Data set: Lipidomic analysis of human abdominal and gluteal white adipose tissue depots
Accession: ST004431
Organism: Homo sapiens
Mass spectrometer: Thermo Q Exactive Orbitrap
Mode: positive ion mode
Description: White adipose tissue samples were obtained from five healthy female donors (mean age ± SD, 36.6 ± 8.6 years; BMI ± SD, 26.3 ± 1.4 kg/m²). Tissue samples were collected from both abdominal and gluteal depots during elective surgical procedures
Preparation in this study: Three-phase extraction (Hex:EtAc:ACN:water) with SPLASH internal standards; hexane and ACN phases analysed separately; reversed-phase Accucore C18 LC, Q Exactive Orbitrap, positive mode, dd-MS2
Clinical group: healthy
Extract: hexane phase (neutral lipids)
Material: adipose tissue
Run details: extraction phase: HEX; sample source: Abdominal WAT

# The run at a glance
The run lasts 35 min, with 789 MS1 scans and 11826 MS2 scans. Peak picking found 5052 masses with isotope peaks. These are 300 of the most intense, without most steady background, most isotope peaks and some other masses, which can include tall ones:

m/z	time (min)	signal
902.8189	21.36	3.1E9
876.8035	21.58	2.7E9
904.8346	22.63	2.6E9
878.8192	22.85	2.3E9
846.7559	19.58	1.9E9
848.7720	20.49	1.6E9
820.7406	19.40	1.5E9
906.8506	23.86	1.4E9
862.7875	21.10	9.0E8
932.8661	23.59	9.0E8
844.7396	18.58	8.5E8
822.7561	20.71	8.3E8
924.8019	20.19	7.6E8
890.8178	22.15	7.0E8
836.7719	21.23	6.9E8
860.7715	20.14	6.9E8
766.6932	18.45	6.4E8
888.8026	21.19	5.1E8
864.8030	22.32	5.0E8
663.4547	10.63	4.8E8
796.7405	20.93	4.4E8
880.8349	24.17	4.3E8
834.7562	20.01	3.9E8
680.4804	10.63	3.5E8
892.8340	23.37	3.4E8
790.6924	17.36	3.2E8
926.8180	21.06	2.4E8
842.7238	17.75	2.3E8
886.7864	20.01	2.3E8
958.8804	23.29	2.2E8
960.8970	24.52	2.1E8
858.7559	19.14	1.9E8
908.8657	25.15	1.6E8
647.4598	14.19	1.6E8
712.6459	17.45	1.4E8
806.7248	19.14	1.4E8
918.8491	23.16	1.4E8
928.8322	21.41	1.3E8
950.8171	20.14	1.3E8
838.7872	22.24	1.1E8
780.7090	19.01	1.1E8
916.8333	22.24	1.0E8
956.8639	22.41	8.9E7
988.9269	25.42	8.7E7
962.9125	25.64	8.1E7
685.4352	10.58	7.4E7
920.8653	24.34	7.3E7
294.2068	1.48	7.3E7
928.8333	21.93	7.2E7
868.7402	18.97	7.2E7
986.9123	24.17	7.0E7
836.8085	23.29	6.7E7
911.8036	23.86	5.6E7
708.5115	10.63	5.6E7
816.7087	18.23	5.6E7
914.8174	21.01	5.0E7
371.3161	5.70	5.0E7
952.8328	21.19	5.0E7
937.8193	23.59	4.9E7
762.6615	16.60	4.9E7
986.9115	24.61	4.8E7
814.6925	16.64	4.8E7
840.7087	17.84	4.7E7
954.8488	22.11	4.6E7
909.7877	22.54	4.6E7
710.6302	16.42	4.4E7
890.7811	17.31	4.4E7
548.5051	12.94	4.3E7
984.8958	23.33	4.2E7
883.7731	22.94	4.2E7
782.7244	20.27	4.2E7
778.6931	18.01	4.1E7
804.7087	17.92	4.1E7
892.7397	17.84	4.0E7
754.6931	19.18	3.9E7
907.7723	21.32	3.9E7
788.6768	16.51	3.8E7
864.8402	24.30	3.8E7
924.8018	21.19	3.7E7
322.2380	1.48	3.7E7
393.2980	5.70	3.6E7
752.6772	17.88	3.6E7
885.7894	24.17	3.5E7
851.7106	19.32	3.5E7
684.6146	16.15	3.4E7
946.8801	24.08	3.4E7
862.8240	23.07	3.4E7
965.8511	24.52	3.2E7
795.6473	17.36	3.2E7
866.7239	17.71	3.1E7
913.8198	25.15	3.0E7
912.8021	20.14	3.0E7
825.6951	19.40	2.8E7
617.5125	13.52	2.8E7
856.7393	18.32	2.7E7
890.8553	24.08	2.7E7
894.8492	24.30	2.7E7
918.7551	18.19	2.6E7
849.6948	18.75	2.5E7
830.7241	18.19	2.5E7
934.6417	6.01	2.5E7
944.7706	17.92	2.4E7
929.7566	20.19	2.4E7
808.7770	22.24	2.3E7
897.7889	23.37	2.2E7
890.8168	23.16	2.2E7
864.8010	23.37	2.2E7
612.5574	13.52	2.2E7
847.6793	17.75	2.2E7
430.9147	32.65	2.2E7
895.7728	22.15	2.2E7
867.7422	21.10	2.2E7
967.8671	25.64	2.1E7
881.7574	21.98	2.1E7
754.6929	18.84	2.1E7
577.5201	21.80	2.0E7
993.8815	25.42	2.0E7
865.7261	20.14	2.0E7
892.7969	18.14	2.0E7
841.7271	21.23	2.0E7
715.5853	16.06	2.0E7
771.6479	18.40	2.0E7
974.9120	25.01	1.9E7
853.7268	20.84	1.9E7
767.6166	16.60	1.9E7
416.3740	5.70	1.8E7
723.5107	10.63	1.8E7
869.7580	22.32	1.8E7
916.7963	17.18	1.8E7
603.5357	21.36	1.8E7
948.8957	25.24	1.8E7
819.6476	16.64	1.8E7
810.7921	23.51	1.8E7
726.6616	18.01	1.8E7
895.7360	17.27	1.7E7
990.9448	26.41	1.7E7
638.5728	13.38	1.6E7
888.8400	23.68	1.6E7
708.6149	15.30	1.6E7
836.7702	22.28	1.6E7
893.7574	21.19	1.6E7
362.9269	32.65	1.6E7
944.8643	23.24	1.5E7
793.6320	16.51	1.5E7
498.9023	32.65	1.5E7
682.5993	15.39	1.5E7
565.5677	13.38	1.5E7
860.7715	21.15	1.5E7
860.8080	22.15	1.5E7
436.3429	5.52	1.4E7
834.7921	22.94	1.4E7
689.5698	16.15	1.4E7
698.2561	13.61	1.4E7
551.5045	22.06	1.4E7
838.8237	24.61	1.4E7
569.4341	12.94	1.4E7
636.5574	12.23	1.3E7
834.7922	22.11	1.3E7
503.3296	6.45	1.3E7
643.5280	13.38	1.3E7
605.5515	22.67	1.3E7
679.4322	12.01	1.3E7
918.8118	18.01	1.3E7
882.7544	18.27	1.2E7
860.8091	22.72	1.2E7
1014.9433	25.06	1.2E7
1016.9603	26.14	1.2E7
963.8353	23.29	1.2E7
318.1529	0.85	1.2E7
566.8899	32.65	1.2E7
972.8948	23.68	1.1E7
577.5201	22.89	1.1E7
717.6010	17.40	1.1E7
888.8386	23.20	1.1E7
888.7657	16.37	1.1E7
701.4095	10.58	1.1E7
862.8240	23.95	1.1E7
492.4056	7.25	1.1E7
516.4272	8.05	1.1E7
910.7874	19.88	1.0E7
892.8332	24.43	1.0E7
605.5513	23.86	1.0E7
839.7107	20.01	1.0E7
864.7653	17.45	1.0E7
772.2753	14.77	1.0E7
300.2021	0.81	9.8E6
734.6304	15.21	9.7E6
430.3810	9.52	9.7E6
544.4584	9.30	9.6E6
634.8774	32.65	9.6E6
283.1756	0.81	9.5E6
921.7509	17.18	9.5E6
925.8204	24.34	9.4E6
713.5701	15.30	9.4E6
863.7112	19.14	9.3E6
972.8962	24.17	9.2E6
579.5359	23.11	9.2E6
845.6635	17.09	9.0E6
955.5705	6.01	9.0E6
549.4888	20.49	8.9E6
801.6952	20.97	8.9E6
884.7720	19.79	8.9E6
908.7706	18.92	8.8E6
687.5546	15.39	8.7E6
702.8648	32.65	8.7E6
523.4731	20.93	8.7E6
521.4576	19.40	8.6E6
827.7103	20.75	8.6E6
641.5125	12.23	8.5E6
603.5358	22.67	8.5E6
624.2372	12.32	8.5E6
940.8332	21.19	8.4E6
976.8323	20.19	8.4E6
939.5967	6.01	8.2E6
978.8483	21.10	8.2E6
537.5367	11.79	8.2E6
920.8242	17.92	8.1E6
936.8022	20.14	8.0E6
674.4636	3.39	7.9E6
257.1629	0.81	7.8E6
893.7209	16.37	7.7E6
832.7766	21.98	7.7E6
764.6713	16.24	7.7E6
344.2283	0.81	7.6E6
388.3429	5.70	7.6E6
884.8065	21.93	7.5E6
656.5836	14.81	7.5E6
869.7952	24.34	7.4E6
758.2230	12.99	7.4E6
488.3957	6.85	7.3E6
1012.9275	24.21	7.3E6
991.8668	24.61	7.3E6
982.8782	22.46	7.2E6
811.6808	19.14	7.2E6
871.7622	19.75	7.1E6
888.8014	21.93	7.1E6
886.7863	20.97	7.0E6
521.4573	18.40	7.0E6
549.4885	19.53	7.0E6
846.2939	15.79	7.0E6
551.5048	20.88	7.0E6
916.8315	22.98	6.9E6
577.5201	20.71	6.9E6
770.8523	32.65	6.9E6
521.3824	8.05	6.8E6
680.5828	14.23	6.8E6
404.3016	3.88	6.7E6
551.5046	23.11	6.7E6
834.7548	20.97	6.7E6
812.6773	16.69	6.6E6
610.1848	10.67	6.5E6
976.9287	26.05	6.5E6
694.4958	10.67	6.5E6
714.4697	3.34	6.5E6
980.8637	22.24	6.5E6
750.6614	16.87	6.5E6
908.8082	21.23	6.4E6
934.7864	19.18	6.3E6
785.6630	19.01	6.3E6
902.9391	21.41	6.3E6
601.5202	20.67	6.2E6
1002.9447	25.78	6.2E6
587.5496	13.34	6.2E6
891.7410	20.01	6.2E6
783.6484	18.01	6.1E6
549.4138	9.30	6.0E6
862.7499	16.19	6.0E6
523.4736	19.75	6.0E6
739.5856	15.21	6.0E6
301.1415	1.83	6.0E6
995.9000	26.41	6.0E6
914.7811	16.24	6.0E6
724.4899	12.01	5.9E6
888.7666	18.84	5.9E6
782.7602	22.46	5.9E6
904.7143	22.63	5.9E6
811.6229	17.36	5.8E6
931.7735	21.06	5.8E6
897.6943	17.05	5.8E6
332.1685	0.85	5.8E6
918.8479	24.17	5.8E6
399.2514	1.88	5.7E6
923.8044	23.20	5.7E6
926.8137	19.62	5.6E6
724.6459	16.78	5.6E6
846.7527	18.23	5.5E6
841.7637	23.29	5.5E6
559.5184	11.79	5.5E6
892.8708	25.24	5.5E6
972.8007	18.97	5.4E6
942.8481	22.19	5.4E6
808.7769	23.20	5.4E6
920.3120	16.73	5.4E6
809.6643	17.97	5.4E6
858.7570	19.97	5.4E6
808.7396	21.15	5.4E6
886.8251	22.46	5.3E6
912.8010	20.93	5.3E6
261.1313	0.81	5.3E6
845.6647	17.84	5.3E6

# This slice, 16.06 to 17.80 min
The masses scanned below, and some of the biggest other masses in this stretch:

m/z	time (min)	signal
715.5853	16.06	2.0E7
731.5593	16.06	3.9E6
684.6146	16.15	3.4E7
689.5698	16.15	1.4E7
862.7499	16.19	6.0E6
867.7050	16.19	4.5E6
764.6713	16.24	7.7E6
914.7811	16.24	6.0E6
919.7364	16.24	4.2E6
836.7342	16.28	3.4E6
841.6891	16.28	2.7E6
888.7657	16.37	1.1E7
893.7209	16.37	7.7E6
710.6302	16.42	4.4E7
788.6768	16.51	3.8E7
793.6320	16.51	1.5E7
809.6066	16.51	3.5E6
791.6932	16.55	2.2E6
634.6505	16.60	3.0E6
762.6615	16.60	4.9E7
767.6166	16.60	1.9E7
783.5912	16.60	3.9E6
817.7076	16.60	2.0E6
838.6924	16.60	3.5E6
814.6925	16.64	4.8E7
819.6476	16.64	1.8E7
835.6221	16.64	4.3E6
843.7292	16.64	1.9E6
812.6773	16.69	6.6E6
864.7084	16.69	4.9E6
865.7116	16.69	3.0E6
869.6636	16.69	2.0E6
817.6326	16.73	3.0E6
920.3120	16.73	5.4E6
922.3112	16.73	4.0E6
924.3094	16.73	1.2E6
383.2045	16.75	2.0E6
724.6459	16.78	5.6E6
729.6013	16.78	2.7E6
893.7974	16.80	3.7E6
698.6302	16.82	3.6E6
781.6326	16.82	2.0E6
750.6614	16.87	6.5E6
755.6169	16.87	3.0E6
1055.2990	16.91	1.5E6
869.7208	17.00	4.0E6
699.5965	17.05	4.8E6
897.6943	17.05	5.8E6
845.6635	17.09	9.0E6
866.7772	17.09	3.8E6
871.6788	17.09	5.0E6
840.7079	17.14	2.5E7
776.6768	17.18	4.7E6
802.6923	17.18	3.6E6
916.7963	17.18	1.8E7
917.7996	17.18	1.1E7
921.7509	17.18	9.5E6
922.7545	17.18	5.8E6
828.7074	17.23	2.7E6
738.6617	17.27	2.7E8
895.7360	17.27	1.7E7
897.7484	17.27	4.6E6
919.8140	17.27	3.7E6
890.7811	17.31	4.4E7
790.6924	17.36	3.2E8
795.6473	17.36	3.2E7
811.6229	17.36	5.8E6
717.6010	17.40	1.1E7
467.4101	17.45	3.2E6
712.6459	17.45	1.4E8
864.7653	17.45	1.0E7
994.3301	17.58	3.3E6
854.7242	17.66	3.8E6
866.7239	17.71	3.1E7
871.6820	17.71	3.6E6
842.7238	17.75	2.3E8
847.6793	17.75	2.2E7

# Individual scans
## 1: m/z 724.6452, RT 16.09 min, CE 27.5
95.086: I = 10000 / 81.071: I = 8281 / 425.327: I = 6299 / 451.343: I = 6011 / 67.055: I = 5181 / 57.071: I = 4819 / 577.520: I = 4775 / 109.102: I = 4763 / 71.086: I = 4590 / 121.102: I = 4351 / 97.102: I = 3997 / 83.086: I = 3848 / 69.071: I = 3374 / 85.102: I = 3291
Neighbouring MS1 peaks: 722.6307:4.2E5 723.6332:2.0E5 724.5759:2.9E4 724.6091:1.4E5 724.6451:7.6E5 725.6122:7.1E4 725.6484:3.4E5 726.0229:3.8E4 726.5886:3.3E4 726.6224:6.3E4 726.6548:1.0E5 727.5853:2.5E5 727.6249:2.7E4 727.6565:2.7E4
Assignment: Likely formula C44H82O6 ([M+NH4]+, ion C44H86NO6+). (p = 0.91). Likely class: Glycerolipids.
Assigned peaks:
- m/z 57.071 C4H9+
- m/z 67.055 C5H7+
- m/z 69.071 C5H9+
- m/z 71.086 C5H11+
- m/z 81.071 C6H9+
- m/z 83.086 C6H11+
- m/z 85.102 C6H13+
- m/z 95.086 C7H11+
- m/z 97.102 C7H13+
- m/z 109.102 C8H13+
- m/z 425.327 C25H45O5+

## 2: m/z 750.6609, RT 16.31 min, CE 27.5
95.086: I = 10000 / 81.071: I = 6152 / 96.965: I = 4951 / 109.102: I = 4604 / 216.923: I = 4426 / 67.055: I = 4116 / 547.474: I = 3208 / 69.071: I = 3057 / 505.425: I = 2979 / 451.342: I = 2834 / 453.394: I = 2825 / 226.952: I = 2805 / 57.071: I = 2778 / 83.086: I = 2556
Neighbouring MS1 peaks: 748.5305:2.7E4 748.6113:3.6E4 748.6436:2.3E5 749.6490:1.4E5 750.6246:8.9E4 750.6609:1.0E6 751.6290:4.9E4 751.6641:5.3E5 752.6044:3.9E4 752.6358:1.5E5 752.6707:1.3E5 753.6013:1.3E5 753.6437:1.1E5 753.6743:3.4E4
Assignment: Level 3: TG 43:2 | C46H84O6 | [M+NH4]+.
Assigned peaks:
- m/z 57.071 C4H9+
- m/z 67.055 C5H7+
- m/z 69.071 C5H9+
- m/z 81.071 C6H9+
- m/z 83.086 C6H11+
- m/z 95.086 C7H11+
- m/z 109.102 C8H13+
- m/z 547.474 C35H63O4+

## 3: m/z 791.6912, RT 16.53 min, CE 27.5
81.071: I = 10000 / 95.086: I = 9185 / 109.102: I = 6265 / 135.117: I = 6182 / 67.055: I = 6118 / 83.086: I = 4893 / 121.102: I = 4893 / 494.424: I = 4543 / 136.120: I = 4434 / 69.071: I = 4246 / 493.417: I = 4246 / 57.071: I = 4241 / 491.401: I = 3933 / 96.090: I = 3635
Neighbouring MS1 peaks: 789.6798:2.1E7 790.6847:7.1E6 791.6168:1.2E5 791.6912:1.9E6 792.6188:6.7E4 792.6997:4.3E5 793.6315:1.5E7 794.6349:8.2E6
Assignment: Ion formula C48H91N2O6+; adduct and structure open. Another ion of the same compound would help confirm this. (p = 0.91).
Assigned peaks:
- m/z 57.071 C4H9+
- m/z 67.055 C5H7+
- m/z 69.071 C5H9+
- m/z 81.071 C6H9+
- m/z 83.086 C6H11+
- m/z 95.086 C7H11+
- m/z 109.102 C8H13+
- m/z 491.401 C30H53NO4+•
- m/z 494.424 C30H56NO4+

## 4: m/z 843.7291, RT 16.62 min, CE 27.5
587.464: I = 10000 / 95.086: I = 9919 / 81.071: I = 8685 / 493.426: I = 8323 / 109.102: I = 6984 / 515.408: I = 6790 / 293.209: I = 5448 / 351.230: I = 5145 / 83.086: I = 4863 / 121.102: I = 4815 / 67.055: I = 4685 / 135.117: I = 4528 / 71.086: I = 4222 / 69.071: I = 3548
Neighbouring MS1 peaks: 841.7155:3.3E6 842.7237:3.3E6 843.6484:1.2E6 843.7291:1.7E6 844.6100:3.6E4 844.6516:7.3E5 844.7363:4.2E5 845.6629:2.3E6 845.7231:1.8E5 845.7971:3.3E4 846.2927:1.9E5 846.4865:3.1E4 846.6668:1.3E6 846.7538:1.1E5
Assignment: By mass alone: 109.102 C8H13+, 95.086 C7H11+, 83.086 C6H11+, 81.071 C6H9+, 71.086 C5H11+, 69.071 C5H9+, 67.055 C5H7+. No formula scored well. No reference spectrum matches.

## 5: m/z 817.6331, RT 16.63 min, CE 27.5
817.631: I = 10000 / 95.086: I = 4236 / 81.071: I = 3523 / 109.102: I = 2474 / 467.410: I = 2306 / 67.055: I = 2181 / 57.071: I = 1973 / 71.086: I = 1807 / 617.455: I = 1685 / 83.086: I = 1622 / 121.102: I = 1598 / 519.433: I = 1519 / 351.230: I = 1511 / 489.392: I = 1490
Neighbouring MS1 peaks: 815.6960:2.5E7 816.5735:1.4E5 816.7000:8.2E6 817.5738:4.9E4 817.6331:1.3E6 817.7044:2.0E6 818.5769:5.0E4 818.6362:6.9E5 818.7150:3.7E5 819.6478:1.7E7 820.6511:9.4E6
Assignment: By mass alone: 109.102 C8H13+, 95.086 C7H11+, 83.086 C6H11+, 81.071 C6H9+, 71.086 C5H11+, 67.055 C5H7+. No formula scored well. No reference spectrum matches. The spectrum may be mixed.

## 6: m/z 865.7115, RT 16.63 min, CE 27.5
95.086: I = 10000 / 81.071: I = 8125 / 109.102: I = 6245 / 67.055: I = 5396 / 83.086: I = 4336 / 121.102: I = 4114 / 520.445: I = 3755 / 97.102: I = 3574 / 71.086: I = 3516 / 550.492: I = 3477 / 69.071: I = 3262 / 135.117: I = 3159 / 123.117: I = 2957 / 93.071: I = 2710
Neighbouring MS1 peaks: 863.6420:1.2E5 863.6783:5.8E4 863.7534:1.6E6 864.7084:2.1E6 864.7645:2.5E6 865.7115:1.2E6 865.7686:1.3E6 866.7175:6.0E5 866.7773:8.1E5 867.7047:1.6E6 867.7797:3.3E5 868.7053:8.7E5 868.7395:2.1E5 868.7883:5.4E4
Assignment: Ion formula probably C55H94NO6+. The spectrum may be mixed.

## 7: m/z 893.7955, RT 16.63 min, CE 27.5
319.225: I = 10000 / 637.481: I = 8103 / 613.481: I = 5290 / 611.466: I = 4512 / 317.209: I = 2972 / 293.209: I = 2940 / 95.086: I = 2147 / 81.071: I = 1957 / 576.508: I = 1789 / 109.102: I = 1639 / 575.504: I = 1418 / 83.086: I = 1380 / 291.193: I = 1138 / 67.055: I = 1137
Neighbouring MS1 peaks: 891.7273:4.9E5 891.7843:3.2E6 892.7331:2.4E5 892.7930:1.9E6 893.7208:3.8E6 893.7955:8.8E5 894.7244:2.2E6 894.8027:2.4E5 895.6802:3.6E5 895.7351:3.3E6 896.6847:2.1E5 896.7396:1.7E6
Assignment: By mass alone: 109.102 C8H13+, 95.086 C7H11+, 83.086 C6H11+, 81.071 C6H9+, 67.055 C5H7+. No formula scored well. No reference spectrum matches. The spectrum may be mixed.

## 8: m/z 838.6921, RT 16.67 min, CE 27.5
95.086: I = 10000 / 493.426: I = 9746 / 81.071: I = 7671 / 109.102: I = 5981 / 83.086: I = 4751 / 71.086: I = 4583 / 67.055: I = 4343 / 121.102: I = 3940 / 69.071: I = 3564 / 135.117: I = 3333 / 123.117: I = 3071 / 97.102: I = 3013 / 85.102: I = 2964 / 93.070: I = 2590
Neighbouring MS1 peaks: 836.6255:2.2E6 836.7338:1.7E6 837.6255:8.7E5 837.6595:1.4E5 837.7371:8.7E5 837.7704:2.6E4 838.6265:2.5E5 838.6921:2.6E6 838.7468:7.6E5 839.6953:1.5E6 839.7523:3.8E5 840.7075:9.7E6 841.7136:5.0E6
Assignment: Level 3: TG 50:7 | C53H88O6 | [M+NH4]+. Only the total of carbons and double bonds is known.
Assigned peaks:
- m/z 67.055 C5H7+
- m/z 69.071 C5H9+
- m/z 71.086 C5H11+
- m/z 81.071 C6H9+
- m/z 83.086 C6H11+
- m/z 85.102 C6H13+
- m/z 93.070 C7H9+
- m/z 95.086 C7H11+
- m/z 97.102 C7H13+
- m/z 109.102 C8H13+
- m/z 493.426 C31H57O4+

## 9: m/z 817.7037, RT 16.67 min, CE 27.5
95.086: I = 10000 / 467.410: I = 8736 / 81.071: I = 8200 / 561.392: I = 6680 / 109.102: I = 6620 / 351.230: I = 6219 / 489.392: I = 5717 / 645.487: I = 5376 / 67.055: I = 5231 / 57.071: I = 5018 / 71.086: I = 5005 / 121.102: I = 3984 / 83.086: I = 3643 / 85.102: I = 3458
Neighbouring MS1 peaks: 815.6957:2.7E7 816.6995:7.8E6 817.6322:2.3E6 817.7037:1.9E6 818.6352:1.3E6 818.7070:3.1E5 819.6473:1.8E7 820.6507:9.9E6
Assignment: Ion formula C50H93N2O6+; adduct and structure open. Another ion of the same compound would help confirm this. (p = 0.91).
Assigned peaks:
- m/z 57.071 C4H9+
- m/z 67.055 C5H7+
- m/z 71.086 C5H11+
- m/z 81.071 C6H9+
- m/z 83.086 C6H11+
- m/z 85.102 C6H13+
- m/z 95.086 C7H11+
- m/z 109.102 C8H13+
- m/z 351.230 C19H31N2O4+
- m/z 467.410 C29H55O4+
- m/z 489.392 C26H53N2O6+

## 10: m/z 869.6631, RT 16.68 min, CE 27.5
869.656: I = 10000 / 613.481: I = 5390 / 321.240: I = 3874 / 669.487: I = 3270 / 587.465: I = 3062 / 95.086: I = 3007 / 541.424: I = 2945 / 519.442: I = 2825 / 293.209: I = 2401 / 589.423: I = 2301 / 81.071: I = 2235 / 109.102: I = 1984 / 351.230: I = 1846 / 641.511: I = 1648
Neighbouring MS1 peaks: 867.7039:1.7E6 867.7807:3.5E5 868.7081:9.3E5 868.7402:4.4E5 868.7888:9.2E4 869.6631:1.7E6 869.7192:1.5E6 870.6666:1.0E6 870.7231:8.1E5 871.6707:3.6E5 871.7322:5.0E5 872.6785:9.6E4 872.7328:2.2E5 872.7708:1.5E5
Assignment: Ion formula C55H90NaO6+; adduct and structure open. (p = 0.93). Likely class: Glycerolipids.
Assigned peaks:
- m/z 81.071 C6H9+
- m/z 95.086 C7H11+
- m/z 109.102 C8H13+
- m/z 293.209 C16H30NaO3+
- m/z 321.240 C18H34NaO3+
- m/z 351.230 C22H32NaO2+
- m/z 541.424 C33H58NaO4+
- m/z 669.487 C43H66NaO4+

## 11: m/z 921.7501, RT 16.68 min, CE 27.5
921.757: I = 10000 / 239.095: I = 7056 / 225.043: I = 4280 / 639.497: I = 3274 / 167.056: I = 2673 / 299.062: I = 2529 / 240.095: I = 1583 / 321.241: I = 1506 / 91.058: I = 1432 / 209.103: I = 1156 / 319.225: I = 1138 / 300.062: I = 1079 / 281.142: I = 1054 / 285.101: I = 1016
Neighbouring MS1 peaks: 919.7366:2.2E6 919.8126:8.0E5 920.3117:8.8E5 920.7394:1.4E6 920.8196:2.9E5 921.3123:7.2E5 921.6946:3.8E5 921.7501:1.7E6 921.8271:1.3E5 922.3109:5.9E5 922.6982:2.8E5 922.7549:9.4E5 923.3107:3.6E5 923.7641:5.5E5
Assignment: Ion formula probably C57H102NaO7+. This scan alone may not settle the call.

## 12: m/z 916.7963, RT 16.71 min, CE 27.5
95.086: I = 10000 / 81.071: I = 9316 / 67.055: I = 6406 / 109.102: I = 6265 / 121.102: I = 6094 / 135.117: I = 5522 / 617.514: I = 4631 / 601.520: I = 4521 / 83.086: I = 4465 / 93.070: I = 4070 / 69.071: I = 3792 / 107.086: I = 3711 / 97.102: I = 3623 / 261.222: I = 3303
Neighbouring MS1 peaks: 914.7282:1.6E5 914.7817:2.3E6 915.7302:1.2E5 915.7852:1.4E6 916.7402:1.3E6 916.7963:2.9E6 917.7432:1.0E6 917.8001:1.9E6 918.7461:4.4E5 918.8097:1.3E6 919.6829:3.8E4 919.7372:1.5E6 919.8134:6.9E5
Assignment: Ion formula probably C57H106NO7+.
Assigned peaks:
- m/z 67.055 C5H7+
- m/z 69.071 C5H9+
- m/z 81.071 C6H9+
- m/z 83.086 C6H11+
- m/z 93.070 C7H9+
- m/z 95.086 C7H11+
- m/z 97.102 C7H13+
- m/z 107.086 C8H11+
- m/z 109.102 C8H13+
- m/z 261.222 C18H29O+

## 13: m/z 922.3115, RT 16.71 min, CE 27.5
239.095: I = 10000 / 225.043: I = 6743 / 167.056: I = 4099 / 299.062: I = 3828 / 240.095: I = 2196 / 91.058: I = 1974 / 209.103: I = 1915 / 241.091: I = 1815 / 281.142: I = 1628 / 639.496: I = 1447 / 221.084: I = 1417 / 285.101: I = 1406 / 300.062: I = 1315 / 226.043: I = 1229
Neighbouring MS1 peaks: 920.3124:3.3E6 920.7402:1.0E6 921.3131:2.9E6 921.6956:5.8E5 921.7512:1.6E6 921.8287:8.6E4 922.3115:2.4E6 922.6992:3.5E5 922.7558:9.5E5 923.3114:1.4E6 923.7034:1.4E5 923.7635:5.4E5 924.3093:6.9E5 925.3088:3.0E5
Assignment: Reads as siloxane background ion. (p = 0.95)

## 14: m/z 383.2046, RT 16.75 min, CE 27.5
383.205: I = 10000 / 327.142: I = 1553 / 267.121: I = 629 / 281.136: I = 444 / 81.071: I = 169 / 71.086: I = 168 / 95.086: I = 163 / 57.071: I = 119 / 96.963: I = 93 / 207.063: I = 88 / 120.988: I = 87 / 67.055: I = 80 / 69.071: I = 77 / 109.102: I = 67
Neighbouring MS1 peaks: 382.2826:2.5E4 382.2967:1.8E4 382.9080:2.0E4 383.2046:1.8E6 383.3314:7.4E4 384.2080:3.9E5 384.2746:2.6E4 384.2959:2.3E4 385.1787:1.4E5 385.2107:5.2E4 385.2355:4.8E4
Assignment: [M+Na]+ of C18H32O7, probably Tributyl citrate, CCCCOC(=O)CC(O)(CC(=O)OCCCC)C(=O)OCCCC. (p = 0.88). Likely class: Carboxylic acids and derivatives.
Assigned peaks:
- m/z 57.071 C4H9+ from *CCCC
- m/z 67.055 C5H7+
- m/z 69.071 C5H9+
- m/z 71.086 C5H11+
- m/z 81.071 C6H9+
- m/z 95.086 C7H11+
- m/z 109.102 C8H13+
- m/z 207.063 C9H12NaO4+ loss of C9H20O3
- m/z 267.121 C12H20NaO5+ loss of C6H12O2
- m/z 281.136 C13H22NaO5+ loss of C5H10O2
- m/z 327.142 C14H24NaO7+ loss of C4H8
- m/z 383.205 C18H32NaO7+ (precursor)
Structure candidates for C18H32O7 [M+Na]+, most likely first:
- Tributyl citrate, CCCCOC(=O)CC(O)(CC(=O)OCCCC)C(=O)OCCCC (0.88)
- tris(2-methylpropyl) 2-hydroxypropane-1,2,3-tricarboxylate, CC(C)COC(=O)CC(O)(CC(=O)OCC(C)C)C(=O)OCC(C)C (0.06)
- something else (0.06)

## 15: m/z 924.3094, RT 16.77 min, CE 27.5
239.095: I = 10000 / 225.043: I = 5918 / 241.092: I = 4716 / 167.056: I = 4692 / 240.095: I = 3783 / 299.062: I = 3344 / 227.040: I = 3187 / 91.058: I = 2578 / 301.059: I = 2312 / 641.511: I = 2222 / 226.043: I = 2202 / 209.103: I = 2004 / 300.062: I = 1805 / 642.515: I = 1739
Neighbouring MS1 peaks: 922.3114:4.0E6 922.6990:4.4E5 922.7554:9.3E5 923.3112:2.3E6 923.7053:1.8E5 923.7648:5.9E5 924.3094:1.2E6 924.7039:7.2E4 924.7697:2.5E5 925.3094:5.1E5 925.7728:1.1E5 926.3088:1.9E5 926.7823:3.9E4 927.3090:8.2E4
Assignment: No formula scored well. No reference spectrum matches.

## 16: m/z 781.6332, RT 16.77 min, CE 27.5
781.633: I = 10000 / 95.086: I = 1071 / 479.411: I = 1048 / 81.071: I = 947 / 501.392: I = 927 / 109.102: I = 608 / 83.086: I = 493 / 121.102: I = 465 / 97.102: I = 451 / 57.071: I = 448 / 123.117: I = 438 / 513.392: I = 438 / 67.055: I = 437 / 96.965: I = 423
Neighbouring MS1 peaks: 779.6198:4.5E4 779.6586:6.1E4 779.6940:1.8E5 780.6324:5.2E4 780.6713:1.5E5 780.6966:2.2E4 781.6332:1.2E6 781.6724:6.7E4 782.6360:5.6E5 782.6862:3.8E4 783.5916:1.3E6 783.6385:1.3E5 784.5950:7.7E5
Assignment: Ion formula probably C48H86NaO6+.
Assigned peaks:
- m/z 57.071 C4H9+
- m/z 67.055 C5H7+
- m/z 81.071 C6H9+
- m/z 83.086 C6H11+
- m/z 95.086 C7H11+
- m/z 97.102 C7H13+
- m/z 109.102 C8H13+
- m/z 501.392 C30H54NaO4+
- m/z 513.392 C31H54NaO4+
- m/z 781.633 C48H86NaO6+ (precursor)

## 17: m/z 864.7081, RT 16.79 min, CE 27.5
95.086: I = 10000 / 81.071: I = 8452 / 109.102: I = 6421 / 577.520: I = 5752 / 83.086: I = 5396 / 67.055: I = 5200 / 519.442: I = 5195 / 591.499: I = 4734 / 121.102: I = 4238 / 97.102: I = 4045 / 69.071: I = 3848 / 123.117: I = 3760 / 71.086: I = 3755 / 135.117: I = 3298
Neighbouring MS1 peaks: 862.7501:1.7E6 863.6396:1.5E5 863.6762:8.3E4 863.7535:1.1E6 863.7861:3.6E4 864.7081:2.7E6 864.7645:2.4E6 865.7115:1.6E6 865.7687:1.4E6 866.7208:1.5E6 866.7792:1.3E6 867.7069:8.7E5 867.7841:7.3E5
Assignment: Ion formula probably C55H94NO6+.
Assigned peaks:
- m/z 67.055 C5H7+
- m/z 69.071 C5H9+
- m/z 71.086 C5H11+
- m/z 81.071 C6H9+
- m/z 83.086 C6H11+
- m/z 95.086 C7H11+
- m/z 97.102 C7H13+
- m/z 109.102 C8H13+
- m/z 519.442 C33H59O4+
- m/z 577.520 C37H69O4+

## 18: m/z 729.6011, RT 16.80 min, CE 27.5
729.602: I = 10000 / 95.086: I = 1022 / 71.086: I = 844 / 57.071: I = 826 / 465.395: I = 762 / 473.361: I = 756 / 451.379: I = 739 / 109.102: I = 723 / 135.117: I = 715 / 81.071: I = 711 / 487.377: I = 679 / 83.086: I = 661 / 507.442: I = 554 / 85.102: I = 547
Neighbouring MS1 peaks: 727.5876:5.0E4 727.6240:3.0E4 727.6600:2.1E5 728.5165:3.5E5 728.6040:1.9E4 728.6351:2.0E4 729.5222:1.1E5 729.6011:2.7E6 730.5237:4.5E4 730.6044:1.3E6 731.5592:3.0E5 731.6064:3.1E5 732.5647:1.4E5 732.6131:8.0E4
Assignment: This mass peaks at the same time as that of scan 1, and together they fit one molecule, C44H82O6, as [M+NH4]+ there and [M+Na]+ here. So this ion is probably C44H82NaO6+.
Assigned peaks:
- m/z 57.071 C4H9+
- m/z 71.086 C5H11+
- m/z 81.071 C6H9+
- m/z 83.086 C6H11+
- m/z 85.102 C6H13+
- m/z 95.086 C7H11+
- m/z 109.102 C8H13+
- m/z 473.361 C28H50NaO4+
- m/z 487.377 C29H52NaO4+
- m/z 729.602 C44H82NaO6+ (precursor)

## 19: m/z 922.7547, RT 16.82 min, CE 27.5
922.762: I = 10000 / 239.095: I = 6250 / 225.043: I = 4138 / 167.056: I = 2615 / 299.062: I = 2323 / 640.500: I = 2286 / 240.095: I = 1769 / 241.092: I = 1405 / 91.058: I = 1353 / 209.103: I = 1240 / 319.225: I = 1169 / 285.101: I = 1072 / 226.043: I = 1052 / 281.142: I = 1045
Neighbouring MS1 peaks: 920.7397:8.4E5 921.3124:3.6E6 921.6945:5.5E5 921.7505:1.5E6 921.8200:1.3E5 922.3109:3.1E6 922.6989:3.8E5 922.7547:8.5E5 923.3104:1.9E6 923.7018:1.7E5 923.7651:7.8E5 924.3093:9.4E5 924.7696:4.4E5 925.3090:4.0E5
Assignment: Ion formula probably C57H102NaO7+. The selected precursor is its M+1 isotope peak. The spectrum may be mixed.

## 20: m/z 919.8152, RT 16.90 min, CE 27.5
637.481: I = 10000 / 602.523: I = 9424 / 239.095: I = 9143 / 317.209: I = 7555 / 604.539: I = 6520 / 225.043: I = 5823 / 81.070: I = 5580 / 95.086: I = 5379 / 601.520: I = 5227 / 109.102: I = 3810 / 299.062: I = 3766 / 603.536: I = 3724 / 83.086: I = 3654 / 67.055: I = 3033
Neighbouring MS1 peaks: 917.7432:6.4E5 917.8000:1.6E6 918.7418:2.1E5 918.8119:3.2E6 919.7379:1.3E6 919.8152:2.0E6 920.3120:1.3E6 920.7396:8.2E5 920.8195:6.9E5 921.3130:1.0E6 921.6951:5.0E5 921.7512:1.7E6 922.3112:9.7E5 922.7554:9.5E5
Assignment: Ion formula probably C57H108NO7+. The selected precursor is its M+1 isotope peak. (p = 0.79) The spectrum may be mixed.

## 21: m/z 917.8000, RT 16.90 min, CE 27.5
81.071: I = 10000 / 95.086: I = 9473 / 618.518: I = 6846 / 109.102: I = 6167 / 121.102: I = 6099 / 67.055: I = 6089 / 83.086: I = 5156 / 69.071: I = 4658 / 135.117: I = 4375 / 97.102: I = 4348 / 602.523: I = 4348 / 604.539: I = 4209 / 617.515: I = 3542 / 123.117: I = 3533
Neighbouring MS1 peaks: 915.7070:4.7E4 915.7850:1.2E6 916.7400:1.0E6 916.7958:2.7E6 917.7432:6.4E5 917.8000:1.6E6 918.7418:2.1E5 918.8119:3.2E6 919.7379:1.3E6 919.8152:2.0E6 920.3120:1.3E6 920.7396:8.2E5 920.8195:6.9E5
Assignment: Ion formula probably C57H106NO7+.

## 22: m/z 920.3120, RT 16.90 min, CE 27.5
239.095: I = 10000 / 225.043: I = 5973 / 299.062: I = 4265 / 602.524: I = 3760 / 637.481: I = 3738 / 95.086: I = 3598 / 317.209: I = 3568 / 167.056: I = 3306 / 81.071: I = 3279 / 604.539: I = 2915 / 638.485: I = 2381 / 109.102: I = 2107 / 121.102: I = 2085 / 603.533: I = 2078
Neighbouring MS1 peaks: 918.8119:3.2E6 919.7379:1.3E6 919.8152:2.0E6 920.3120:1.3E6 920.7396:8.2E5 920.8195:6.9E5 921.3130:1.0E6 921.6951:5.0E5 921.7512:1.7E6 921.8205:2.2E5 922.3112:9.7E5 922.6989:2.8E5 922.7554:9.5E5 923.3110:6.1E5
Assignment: Reads as siloxane background ion. This scan alone may not settle the call. (p = 0.93) The spectrum may be mixed.

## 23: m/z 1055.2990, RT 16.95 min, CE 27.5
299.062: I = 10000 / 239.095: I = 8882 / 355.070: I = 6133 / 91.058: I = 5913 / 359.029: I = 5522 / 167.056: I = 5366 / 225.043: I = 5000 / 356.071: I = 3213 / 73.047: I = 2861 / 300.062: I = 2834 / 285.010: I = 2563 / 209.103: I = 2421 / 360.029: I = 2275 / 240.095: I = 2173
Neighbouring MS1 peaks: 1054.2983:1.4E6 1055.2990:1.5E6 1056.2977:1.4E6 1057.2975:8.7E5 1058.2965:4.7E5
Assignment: Reads as siloxane background ion. (p = 0.95)

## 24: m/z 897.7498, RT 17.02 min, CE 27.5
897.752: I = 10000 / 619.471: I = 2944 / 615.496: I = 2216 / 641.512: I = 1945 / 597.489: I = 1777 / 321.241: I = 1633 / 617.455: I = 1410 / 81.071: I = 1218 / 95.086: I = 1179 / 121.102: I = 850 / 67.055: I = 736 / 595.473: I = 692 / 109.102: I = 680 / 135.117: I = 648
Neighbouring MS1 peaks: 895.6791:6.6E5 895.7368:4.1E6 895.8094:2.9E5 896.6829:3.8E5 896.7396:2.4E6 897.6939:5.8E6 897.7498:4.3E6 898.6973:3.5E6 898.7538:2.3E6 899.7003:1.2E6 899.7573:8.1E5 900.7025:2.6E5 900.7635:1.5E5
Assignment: Ion formula C55H102NaO7+; adduct and structure open. (p = 0.92) The spectrum may be mixed.
Assigned peaks:
- m/z 67.055 C5H7+
- m/z 81.071 C6H9+
- m/z 95.086 C7H11+
- m/z 109.102 C8H13+
- m/z 321.241 C18H34NaO3+
- m/z 595.473 C37H64NaO4+
- m/z 597.489 C37H66NaO4+
- m/z 897.752 C55H102NaO7+ (precursor)

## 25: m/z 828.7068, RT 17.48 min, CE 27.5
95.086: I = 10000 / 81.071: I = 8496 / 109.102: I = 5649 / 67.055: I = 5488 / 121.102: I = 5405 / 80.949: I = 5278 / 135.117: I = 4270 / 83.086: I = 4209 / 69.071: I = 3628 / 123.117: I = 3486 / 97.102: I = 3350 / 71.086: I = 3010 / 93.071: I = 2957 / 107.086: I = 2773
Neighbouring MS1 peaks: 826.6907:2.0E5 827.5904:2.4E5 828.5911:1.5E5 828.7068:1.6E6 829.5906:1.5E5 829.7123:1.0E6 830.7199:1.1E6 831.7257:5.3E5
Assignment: Ion formula C52H94NO6+; adduct and structure open. (p = 0.97). Likely class: Glycerolipids.
Assigned peaks:
- m/z 67.055 C5H7+
- m/z 69.071 C5H9+
- m/z 71.086 C5H11+
- m/z 81.071 C6H9+
- m/z 83.086 C6H11+
- m/z 93.071 C7H9+
- m/z 95.086 C7H11+
- m/z 97.102 C7H13+
- m/z 107.086 C8H11+
- m/z 109.102 C8H13+

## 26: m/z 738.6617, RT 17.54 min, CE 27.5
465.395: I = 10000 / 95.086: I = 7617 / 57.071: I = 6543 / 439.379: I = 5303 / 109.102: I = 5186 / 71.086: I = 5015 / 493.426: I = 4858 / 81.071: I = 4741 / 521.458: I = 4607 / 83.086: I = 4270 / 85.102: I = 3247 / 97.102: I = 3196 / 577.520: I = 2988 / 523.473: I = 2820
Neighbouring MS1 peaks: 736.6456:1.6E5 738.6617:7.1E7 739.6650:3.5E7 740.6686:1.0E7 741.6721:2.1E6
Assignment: [M+NH4]+ of TG 42:1, C45H84O6 (rule-based lipid annotation). Only the total of carbons and double bonds is known.
Assigned peaks:
- m/z 57.071 C4H9+
- m/z 71.086 C5H11+
- m/z 81.071 C6H9+
- m/z 83.086 C6H11+
- m/z 85.102 C6H13+
- m/z 95.086 C7H11+
- m/z 97.102 C7H13+
- m/z 109.102 C8H13+
- m/z 439.379 C27H51O4+
- m/z 465.395 C29H53O4+
- m/z 493.426 C31H57O4+
- m/z 521.458 C33H61O4+
- m/z 523.473 C33H63O4+
- m/z 577.520 C37H69O4+ loss of C8H19NO2

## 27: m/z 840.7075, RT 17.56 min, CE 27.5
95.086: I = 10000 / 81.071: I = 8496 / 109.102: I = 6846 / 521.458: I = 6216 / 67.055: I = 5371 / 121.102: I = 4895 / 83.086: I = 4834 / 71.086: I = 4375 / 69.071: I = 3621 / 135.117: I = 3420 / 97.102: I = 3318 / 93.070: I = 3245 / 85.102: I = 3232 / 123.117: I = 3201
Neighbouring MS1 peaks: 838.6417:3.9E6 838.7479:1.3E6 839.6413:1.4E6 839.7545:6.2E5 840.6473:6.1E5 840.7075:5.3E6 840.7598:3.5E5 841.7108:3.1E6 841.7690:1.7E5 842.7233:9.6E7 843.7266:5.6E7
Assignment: [M+NH4]+ of TG 50:6, C53H90O6 (rule-based lipid annotation).
Assigned peaks:
- m/z 67.055 C5H7+
- m/z 69.071 C5H9+
- m/z 71.086 C5H11+
- m/z 81.071 C6H9+
- m/z 83.086 C6H11+
- m/z 85.102 C6H13+
- m/z 93.070 C7H9+
- m/z 95.086 C7H11+
- m/z 97.102 C7H13+
- m/z 109.102 C8H13+
- m/z 521.458 C33H61O4+

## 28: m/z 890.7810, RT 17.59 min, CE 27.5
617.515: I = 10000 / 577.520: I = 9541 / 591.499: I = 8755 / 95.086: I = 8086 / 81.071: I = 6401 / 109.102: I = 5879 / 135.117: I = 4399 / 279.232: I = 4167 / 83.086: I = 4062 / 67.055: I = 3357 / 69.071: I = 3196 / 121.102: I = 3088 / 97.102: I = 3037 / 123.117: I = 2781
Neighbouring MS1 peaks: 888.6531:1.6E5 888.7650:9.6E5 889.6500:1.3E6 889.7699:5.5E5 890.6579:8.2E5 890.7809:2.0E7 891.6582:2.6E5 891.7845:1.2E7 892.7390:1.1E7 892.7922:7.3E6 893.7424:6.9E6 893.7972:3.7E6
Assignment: Ion formula probably C55H104NO7+.
Assigned peaks:
- m/z 67.055 C5H7+
- m/z 69.071 C5H9+
- m/z 81.071 C6H9+
- m/z 83.086 C6H11+
- m/z 95.086 C7H11+
- m/z 97.102 C7H13+
- m/z 109.102 C8H13+
- m/z 279.232 C18H31O2+
- m/z 577.520 C37H69O4+
- m/z 591.499 C37H67O5+
- m/z 617.515 C39H69O5+

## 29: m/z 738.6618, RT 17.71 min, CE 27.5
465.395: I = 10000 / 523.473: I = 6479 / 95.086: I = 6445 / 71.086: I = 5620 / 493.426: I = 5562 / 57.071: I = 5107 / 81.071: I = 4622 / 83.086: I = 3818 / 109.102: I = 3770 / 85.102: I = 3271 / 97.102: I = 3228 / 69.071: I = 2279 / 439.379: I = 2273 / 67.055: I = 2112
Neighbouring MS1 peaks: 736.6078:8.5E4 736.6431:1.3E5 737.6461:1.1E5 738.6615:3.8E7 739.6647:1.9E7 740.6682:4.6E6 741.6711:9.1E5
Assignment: [M+NH4]+ of TG 42:1, C45H84O6 (rule-based lipid annotation).
Assigned peaks:
- m/z 57.071 C4H9+
- m/z 67.055 C5H7+
- m/z 69.071 C5H9+
- m/z 71.086 C5H11+
- m/z 81.071 C6H9+
- m/z 83.086 C6H11+
- m/z 85.102 C6H13+
- m/z 95.086 C7H11+
- m/z 97.102 C7H13+
- m/z 109.102 C8H13+
- m/z 439.379 C27H51O4+
- m/z 465.395 C29H53O4+
- m/z 493.426 C31H57O4+
- m/z 523.473 C33H63O4+

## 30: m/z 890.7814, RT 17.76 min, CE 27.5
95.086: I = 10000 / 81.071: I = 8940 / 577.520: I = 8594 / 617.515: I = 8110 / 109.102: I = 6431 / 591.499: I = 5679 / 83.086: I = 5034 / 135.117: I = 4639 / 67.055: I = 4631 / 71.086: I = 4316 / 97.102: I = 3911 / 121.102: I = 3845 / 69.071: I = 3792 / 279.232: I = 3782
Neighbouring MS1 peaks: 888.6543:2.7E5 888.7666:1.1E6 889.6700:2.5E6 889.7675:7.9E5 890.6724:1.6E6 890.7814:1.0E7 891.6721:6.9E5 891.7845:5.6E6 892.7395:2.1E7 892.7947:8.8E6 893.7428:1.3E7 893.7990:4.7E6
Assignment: Likely formula C55H100O7 ([M+NH4]+, ion C55H104NO7+). (p = 0.96). Likely class: Glycerolipids.
Assigned peaks:
- m/z 67.055 C5H7+
- m/z 69.071 C5H9+
- m/z 71.086 C5H11+
- m/z 81.071 C6H9+
- m/z 83.086 C6H11+
- m/z 95.086 C7H11+
- m/z 97.102 C7H13+
- m/z 109.102 C8H13+
- m/z 577.520 C37H69O4+
- m/z 591.499 C37H67O5+
- m/z 617.515 C39H69O5+

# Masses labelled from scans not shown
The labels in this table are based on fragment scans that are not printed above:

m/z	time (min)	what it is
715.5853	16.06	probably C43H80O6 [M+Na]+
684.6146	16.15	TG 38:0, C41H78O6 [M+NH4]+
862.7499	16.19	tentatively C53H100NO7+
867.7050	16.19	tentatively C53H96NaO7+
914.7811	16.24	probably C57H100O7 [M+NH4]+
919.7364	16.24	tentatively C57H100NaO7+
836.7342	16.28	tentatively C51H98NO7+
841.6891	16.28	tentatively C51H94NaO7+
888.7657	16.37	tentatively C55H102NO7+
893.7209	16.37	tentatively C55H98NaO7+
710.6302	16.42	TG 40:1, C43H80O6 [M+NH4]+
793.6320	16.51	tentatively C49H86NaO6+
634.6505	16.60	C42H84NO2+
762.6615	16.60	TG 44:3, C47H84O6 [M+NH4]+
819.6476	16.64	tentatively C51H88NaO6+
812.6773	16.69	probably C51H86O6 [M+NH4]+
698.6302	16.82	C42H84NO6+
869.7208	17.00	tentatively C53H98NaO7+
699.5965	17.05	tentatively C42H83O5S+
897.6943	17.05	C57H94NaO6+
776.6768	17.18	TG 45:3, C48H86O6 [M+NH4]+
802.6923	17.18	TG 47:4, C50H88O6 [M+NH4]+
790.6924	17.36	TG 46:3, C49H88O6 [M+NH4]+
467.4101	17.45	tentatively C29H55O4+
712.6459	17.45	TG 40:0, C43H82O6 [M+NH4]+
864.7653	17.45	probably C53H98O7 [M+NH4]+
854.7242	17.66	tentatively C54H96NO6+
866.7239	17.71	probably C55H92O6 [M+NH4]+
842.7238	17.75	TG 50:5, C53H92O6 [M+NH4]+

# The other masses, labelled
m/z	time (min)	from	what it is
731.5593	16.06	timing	probably [M+K]+ of the molecule that gives 715.5853 (C43H80O6)
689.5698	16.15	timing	probably [M+Na]+ of the molecule that gives 684.6146 (TG 38:0)
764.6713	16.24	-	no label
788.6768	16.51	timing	probably [M+NH4]+ of the molecule that gives 793.6320 (tentatively C49H86O6)
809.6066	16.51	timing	probably [M+K]+ of the molecule that gives 793.6320 (tentatively C49H86O6)
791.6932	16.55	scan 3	probably C48H91N2O6+
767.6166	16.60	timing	probably [M+Na]+ of the molecule that gives 762.6615 (TG 44:3)
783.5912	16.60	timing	probably [M+K]+ of the molecule that gives 762.6615 (TG 44:3)
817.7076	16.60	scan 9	probably C50H93N2O6+
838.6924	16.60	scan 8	TG 50:7, C53H88O6 [M+NH4]+
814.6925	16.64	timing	probably [M+NH4]+ of the molecule that gives 819.6476 (tentatively C51H88O6)
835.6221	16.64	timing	probably [M+K]+ of the molecule that gives 819.6476 (tentatively C51H88O6)
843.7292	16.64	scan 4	no label
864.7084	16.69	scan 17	tentatively C55H94NO6+
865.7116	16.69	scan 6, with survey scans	probably an isotope peak of 864.7084
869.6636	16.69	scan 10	C55H90NaO6+
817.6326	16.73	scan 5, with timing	probably [M+Na]+ of the molecule that gives 812.6773 (C51H86O6)
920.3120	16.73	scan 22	probably a siloxane background ion
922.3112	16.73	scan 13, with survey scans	probably an isotope peak of 920.3120
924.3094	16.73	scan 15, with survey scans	probably an isotope peak of 923.3109
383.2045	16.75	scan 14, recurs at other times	likely Tributyl citrate, C18H32O7 [M+Na]+, usually a lab contaminant (perhaps background, or a peak's tail)
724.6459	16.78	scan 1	probably C44H82O6 [M+NH4]+
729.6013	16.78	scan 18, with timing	probably [M+Na]+ of the molecule that gives 724.6459 (C44H82O6)
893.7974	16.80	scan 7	no label
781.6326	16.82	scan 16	tentatively C48H86NaO6+
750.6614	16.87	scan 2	TG 43:2, C46H84O6 [M+NH4]+
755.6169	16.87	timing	probably [M+Na]+ of the molecule that gives 750.6614 (TG 43:2)
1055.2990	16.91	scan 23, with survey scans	probably an isotope peak of 1054.2981
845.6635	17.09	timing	probably [M+Na]+ of the molecule that gives 840.7079 (TG 50:6)
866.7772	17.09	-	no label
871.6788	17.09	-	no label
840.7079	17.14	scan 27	TG 50:6, C53H90O6 [M+NH4]+
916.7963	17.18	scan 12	tentatively C57H106NO7+
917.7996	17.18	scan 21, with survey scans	probably an isotope peak of 916.7963
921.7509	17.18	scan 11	tentatively C57H102NaO7+
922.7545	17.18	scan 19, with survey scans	probably an isotope peak of 921.7509
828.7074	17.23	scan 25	C52H94NO6+
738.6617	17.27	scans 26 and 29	TG 42:1, C45H84O6 [M+NH4]+
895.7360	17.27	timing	probably [M+Na]+ of the molecule that gives 890.7811 (C55H100O7)
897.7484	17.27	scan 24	C55H102NaO7+ (the spectrum may be mixed)
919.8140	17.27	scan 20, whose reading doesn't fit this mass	no label
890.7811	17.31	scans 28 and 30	probably C55H100O7 [M+NH4]+
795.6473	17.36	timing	probably [M+Na]+ of the molecule that gives 790.6924 (TG 46:3)
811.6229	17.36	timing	probably [M+K]+ of the molecule that gives 790.6924 (TG 46:3)
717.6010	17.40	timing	probably [M+Na]+ of the molecule that gives 712.6459 (TG 40:0)
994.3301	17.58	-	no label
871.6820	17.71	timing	probably [M+Na]+ of the molecule that gives 866.7239 (C55H92O6)
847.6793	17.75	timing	probably [M+Na]+ of the molecule that gives 842.7238 (TG 50:5)

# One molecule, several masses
- At 16.06 min, 2 masses probably come from one molecule, C43H80O6: 715.5853 [M+Na]+ and 731.5593 [M+K]+.
- At 16.15 min, 2 masses probably come from one molecule, TG 38:0 (C41H78O6): 684.6146 [M+NH4]+ and 689.5698 [M+Na]+.
- At 16.51 min, 3 masses probably come from one molecule, C49H86O6: 793.6320 [M+Na]+, 788.6768 [M+NH4]+ and 809.6066 [M+K]+.
- At 16.60 min, 3 masses probably come from one molecule, TG 44:3 (C47H84O6): 762.6615 [M+NH4]+, 767.6166 [M+Na]+ and 783.5912 [M+K]+.
- At 16.64 min, 3 masses probably come from one molecule, C51H88O6: 819.6476 [M+Na]+, 814.6925 [M+NH4]+ and 835.6221 [M+K]+.
- At 16.69 min, 2 masses probably come from one molecule, C51H86O6: 812.6773 [M+NH4]+ and 817.6326 [M+Na]+.
- At 16.78 min, 2 masses probably come from one molecule, C44H82O6: 724.6459 [M+NH4]+ and 729.6013 [M+Na]+.
- At 16.87 min, 2 masses probably come from one molecule, TG 43:2 (C46H84O6): 750.6614 [M+NH4]+ and 755.6169 [M+Na]+.
- At 17.14 min, 2 masses probably come from one molecule, TG 50:6 (C53H90O6): 840.7079 [M+NH4]+ and 845.6635 [M+Na]+.
- At 17.31 min, 2 masses probably come from one molecule, C55H100O7: 890.7811 [M+NH4]+ and 895.7360 [M+Na]+.
- At 17.36 min, 3 masses probably come from one molecule, TG 46:3 (C49H88O6): 790.6924 [M+NH4]+, 795.6473 [M+Na]+ and 811.6229 [M+K]+.
- At 17.45 min, 2 masses probably come from one molecule, TG 40:0 (C43H82O6): 712.6459 [M+NH4]+ and 717.6010 [M+Na]+.
- At 17.71 min, 2 masses probably come from one molecule, C55H92O6: 866.7239 [M+NH4]+ and 871.6820 [M+Na]+.
- At 17.75 min, 2 masses probably come from one molecule, TG 50:5 (C53H92O6): 842.7238 [M+NH4]+ and 847.6793 [M+Na]+.